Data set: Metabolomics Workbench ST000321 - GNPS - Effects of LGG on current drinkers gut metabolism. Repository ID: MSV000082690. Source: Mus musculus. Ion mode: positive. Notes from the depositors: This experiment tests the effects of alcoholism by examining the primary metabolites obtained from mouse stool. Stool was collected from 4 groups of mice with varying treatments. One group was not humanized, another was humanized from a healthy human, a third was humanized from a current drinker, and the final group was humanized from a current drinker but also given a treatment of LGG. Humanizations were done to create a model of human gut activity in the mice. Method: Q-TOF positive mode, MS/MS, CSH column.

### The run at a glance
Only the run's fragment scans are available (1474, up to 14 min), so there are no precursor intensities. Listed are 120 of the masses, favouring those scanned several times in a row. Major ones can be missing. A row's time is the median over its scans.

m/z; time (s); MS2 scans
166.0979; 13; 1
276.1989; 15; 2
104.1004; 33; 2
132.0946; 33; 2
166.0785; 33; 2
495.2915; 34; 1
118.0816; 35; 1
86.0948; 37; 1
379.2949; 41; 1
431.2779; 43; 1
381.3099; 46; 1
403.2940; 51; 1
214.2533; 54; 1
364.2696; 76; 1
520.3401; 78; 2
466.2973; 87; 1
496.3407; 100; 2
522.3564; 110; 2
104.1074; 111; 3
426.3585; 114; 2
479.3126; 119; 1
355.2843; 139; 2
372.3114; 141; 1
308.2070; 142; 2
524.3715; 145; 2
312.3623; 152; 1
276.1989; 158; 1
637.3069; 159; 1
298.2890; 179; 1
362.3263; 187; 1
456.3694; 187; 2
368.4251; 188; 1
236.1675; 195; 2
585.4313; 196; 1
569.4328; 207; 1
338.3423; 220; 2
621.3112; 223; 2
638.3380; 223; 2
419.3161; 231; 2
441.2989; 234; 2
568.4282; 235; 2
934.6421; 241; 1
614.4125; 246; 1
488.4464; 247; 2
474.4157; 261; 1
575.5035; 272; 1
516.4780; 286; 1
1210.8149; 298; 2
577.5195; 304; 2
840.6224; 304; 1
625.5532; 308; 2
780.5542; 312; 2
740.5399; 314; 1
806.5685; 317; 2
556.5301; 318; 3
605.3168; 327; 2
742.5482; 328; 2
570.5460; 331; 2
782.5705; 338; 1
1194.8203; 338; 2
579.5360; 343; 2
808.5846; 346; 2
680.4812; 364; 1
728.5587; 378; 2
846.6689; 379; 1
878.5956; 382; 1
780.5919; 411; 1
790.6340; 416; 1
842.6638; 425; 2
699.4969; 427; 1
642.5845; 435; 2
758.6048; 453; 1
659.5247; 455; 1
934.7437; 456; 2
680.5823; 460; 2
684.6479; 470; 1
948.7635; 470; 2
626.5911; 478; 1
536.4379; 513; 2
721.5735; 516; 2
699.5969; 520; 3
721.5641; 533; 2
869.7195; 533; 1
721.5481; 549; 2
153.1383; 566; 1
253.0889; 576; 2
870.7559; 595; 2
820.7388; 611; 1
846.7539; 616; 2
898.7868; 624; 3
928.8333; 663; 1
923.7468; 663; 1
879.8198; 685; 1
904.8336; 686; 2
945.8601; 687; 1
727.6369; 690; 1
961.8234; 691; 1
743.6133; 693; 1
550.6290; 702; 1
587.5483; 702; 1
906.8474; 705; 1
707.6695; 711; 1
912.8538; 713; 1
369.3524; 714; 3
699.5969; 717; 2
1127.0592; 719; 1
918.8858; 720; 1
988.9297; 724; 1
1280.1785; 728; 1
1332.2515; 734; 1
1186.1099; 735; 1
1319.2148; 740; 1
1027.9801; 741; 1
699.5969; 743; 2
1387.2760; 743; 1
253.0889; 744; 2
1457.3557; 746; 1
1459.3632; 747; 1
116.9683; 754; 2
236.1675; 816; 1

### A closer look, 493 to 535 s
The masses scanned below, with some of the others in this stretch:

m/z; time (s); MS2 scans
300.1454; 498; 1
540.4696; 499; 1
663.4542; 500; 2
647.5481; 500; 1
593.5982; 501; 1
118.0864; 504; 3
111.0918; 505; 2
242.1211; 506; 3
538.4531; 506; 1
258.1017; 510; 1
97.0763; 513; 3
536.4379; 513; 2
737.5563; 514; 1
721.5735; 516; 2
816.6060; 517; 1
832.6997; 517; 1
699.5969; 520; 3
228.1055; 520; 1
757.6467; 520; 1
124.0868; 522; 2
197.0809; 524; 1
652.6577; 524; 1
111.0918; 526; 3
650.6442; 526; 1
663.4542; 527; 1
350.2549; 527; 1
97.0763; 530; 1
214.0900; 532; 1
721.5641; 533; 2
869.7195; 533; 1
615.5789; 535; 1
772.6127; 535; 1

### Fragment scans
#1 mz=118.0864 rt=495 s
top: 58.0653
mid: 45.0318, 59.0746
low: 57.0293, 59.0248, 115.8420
Composition C5H12NO2+; not identified further. Class: Carboxylic acids and derivatives.
Peak formulas, by exact mass: 58.0653 = C3H8N+ (loss of C2H4O2)

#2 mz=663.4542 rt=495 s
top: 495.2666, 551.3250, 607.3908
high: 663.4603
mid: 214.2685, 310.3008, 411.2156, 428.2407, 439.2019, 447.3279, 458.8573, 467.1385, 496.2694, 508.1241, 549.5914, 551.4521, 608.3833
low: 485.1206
Tentatively Tris(2,4-di-tert-butylphenyl)phosphate, CC(C)(C)c1ccc(OP(=O)(Oc2ccc(C(C)(C)C)cc2C(C)(C)C)Oc2ccc(C(C)(C)C)cc2C(C)(C)C)c(C(C)(C)C)c1 or a related isomer (C42H63O4P, [M+H]+). This scan alone may not settle the call.
Structure candidates for C42H63O4P [M+H]+, most likely first: Tris(2,4-di-tert-butylphenyl)phosphate, CC(C)(C)c1ccc(OP(=O)(Oc2ccc(C(C)(C)C)cc2C(C)(C)C)Oc2ccc(C(C)(C)C)cc2C(C)(C)C)c(C(C)(C)C)c1 (0.42); other (0.58)
Peak formulas, by exact mass: 439.2019 = C26H32O4P+; 495.2666 = C30H40O4P+; 551.3250 = C34H48O4P+; 607.3908 = C38H56O4P+ (loss of C4H8)

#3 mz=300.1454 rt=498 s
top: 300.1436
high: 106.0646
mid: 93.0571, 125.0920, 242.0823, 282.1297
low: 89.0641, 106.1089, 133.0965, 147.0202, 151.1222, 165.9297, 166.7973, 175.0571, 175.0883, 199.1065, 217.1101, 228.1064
Fragments with one fitting formula: 151.1222 C9H15N2+, 133.0965 C5H13N2O2+, 106.0646 C7H8N+. Formula: undetermined. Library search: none.

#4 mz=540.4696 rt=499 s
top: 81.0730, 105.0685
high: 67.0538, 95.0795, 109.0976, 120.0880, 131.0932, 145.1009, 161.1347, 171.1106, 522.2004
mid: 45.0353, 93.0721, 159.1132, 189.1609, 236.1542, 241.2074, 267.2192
Fragments with one fitting formula: 145.1009 C11H13+, 67.0538 C5H7+. Formula: undetermined. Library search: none.

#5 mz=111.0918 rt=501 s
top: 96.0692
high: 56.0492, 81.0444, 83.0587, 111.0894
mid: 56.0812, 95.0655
Composition C6H11N2+; not identified further.

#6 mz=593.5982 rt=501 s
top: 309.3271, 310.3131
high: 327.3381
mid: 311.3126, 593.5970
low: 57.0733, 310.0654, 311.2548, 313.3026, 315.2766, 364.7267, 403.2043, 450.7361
Composition C38H77N2O2+; not identified further. This scan alone may not settle the call.

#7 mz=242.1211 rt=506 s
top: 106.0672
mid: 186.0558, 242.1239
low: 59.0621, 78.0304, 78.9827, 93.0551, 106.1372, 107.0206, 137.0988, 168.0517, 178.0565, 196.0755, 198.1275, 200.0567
Composition C12H20NO2S+; not identified further. This scan alone may not settle the call.

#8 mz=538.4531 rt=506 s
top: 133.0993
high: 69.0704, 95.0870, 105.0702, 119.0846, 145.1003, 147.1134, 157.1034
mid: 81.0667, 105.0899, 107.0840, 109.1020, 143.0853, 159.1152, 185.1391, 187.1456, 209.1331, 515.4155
Fragments with one fitting formula: 145.1003 C11H13+, 143.0853 C11H11+, 119.0846 C9H11+, 105.0702 C8H9+, 69.0704 C5H9+. Formula: undetermined. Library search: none.

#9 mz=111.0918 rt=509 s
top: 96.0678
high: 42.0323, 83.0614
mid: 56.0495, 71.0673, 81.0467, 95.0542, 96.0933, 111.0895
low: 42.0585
Composition C6H11N2+; not identified further.

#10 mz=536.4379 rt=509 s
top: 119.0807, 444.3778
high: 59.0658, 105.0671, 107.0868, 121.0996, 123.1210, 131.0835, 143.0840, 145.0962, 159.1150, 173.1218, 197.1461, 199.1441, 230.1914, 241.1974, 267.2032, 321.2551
Fragments with one fitting formula: 145.0962 C6H13N2O2+, 119.0807 C4H11N2O2+. Formula: undetermined. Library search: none.

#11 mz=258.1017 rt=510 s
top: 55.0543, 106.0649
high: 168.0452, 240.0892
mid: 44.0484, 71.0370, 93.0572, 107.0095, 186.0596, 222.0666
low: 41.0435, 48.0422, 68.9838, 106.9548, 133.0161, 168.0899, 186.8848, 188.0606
Losses from the precursor: H2O to 240.0892. Fragments with one fitting formula: 106.0649 C7H8N+, 55.0543 C4H7+. Formula: undetermined. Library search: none.

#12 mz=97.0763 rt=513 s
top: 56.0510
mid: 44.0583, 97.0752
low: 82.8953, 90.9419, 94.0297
Tentative composition C5H9N2+. Much of the strong signal is not assigned to this ion.

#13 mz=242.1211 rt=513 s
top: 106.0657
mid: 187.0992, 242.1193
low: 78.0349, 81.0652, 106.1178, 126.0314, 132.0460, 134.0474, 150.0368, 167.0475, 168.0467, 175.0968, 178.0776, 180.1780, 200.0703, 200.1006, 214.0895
Ion C12H20NO2S+, likely [M+H]+ of C12H19NO2S; structure open. This scan alone may not settle the call.
Peak formulas, by exact mass: 106.0657 = C7H8N+; 168.0467 = C8H10NOS+ (loss of C4H10O); 214.0895 = C10H16NO2S+ (loss of C2H4); 242.1193 = C12H20NO2S+ precursor

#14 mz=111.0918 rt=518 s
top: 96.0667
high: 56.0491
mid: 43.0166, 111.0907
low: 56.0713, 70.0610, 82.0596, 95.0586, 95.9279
Composition C6H11N2+; not identified further. This scan alone may not settle the call.

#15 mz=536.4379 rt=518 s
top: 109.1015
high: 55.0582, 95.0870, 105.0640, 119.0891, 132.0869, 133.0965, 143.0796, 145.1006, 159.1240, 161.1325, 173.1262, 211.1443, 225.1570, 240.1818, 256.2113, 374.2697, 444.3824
Fragments with one fitting formula: 161.1325 C12H17+, 145.1006 C11H13+, 133.0965 C5H13N2O2+, 109.1015 C8H13+. Formula: undetermined. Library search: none.

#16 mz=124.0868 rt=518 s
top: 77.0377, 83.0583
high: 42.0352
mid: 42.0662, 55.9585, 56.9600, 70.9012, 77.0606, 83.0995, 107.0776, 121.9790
Tentative composition C6H10N3+. Much of the strong signal is not assigned to this ion.

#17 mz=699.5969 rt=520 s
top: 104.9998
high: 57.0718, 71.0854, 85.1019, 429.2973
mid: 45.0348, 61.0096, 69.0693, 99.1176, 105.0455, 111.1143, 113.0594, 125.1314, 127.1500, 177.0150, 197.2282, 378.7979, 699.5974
Tentative composition C42H83O5S+. This scan alone may not settle the call.
Structure candidates for C42H82O5S [M+H]+, most likely first: octadecyl 3-(3-octadecoxy-3-oxopropyl)sulfinylpropanoate, CCCCCCCCCCCCCCCCCCOC(=O)CCS(=O)CCC(=O)OCCCCCCCCCCCCCCCCCC (0.17); other (0.83)
Peak formulas, by exact mass: 61.0096 = C2H5S+; 69.0693 = C5H9+; 71.0854 = C5H11+; 85.1019 = C6H13+; 99.1176 = C7H15+; 104.9998 = C3H5O2S+; 113.0594 = C6H9O2+; 125.1314 = C9H17+; 699.5974 = C42H83O5S+ precursor

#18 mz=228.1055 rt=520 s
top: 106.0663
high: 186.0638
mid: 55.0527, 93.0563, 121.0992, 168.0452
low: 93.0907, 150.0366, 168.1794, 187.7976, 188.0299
Tentative composition C11H18NO2S+. The call may need more than this one scan.

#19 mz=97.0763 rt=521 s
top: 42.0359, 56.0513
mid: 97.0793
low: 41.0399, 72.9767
Composition C5H9N2+; not identified further. This scan alone may not settle the call. Much of the strong signal is not assigned to this ion.

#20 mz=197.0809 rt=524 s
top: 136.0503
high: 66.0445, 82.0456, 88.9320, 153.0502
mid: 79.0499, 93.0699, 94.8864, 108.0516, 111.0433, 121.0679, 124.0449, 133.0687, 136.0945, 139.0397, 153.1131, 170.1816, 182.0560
Ion C10H13O4+, likely [M+H]+ of C10H12O4; structure open. Much of the strong signal is not assigned to this ion.

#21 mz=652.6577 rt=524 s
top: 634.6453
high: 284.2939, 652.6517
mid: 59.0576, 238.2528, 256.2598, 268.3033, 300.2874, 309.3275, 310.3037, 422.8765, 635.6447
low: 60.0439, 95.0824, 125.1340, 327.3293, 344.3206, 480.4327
Losses from the precursor: H2O to 634.6453. Fragments with one fitting formula: 60.0439 C2H6NO+. Formula: undetermined. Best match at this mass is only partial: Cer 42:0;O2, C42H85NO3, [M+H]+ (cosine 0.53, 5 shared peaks).

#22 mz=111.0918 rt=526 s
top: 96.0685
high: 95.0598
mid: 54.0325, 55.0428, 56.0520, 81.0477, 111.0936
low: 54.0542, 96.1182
Composition C6H11N2+; not identified further. Class: Azoles. This scan alone may not settle the call.
Peak formulas, by exact mass: 95.0598 = C5H7N2+ (loss of CH4)

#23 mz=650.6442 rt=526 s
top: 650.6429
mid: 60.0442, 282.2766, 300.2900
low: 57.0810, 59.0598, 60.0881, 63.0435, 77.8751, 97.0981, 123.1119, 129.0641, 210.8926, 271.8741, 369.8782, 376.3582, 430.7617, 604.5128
Composition C42H84NO3+; not identified further.
Peak formulas, by exact mass: 60.0442 = C2H6NO+; 63.0435 = C2H7O2+; 300.2900 = C18H38NO2+; 650.6429 = C42H84NO3+ precursor

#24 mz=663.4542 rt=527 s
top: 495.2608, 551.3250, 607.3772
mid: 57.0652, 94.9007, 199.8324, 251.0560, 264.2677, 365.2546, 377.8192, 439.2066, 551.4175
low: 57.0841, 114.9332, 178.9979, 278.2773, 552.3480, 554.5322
Ion C42H64O4P+, likely [M+H]+ of C42H63O4P; structure open. Much of the strong signal is not assigned to this ion.

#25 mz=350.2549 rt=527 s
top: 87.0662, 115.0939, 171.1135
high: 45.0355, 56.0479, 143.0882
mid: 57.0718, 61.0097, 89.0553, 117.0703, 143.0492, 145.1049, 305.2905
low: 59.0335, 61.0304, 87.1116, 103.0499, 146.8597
Fragments with one fitting formula: 117.0703 C9H9+, 103.0499 C3H7N2O2+. Formula: undetermined. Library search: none.

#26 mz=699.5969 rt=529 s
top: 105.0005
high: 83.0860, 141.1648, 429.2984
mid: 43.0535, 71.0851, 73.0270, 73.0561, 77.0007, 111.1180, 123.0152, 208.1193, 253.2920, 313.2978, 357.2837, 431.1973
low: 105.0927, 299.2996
Fragments with one fitting formula: 83.0860 C6H11+, 71.0851 C5H11+, 43.0535 C3H7+. Formula: undetermined. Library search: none.

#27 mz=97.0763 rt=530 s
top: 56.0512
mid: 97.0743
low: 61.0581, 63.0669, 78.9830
Tentative composition C5H9N2+. Much of the strong signal is not assigned to this ion.

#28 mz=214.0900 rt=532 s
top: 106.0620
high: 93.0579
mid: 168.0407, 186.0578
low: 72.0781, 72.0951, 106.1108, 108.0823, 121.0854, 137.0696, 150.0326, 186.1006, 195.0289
Ion C10H16NO2S+, likely [M+H]+ of C10H15NO2S; structure open. Much of the strong signal is not assigned to this ion.

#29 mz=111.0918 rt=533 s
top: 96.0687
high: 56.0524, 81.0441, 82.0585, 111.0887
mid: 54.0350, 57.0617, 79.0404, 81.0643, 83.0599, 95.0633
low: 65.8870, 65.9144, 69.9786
Composition C6H11N2+; not identified further.

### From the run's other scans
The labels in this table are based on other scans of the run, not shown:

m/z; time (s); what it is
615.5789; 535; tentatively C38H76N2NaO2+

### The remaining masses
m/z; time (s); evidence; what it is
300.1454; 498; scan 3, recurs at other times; unlabelled (perhaps background, or a peak's tail)
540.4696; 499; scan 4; unlabelled
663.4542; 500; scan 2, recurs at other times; tentatively Tris(2,4-di-tert-butylphenyl)phosphate or an isomer, C42H63O4P [M+H]+, usually a lab contaminant (perhaps background, or a peak's tail)
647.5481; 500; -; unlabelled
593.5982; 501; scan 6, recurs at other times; probably C38H77N2O2+ (perhaps background, or a peak's tail)
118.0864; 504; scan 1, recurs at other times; C5H12NO2+ (perhaps background, or a peak's tail)
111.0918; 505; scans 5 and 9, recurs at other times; probably C6H11N2+ (perhaps background, or a peak's tail)
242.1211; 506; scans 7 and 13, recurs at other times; probably C12H19NO2S [M+H]+ (perhaps background, or a peak's tail)
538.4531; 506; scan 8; unlabelled
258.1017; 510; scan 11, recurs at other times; unlabelled (perhaps background, or a peak's tail)
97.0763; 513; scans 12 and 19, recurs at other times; tentatively C5H9N2+ (the spectrum may be mixed) (perhaps background, or a peak's tail)
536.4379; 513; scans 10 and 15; unlabelled
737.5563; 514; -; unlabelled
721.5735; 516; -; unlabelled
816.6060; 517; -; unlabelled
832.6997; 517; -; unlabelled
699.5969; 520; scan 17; tentatively C42H83O5S+
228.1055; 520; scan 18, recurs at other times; tentatively C11H18NO2S+ (perhaps background, or a peak's tail)
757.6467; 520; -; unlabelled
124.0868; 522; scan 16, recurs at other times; tentatively C6H10N3+ (the spectrum may be mixed) (perhaps background, or a peak's tail)
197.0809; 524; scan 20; probably C10H12O4 [M+H]+ (the spectrum may be mixed)
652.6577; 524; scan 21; unlabelled
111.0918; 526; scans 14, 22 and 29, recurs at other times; probably C6H11N2+ (perhaps background, or a peak's tail)
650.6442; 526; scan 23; C42H84NO3+
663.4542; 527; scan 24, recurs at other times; probably C42H63O4P [M+H]+ (the spectrum may be mixed) (perhaps background, or a peak's tail)
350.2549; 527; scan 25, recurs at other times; unlabelled (perhaps background, or a peak's tail)
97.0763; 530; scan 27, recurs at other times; tentatively C5H9N2+ (the spectrum may be mixed) (perhaps background, or a peak's tail)
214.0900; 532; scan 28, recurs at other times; probably C10H15NO2S [M+H]+ (the spectrum may be mixed) (perhaps background, or a peak's tail)
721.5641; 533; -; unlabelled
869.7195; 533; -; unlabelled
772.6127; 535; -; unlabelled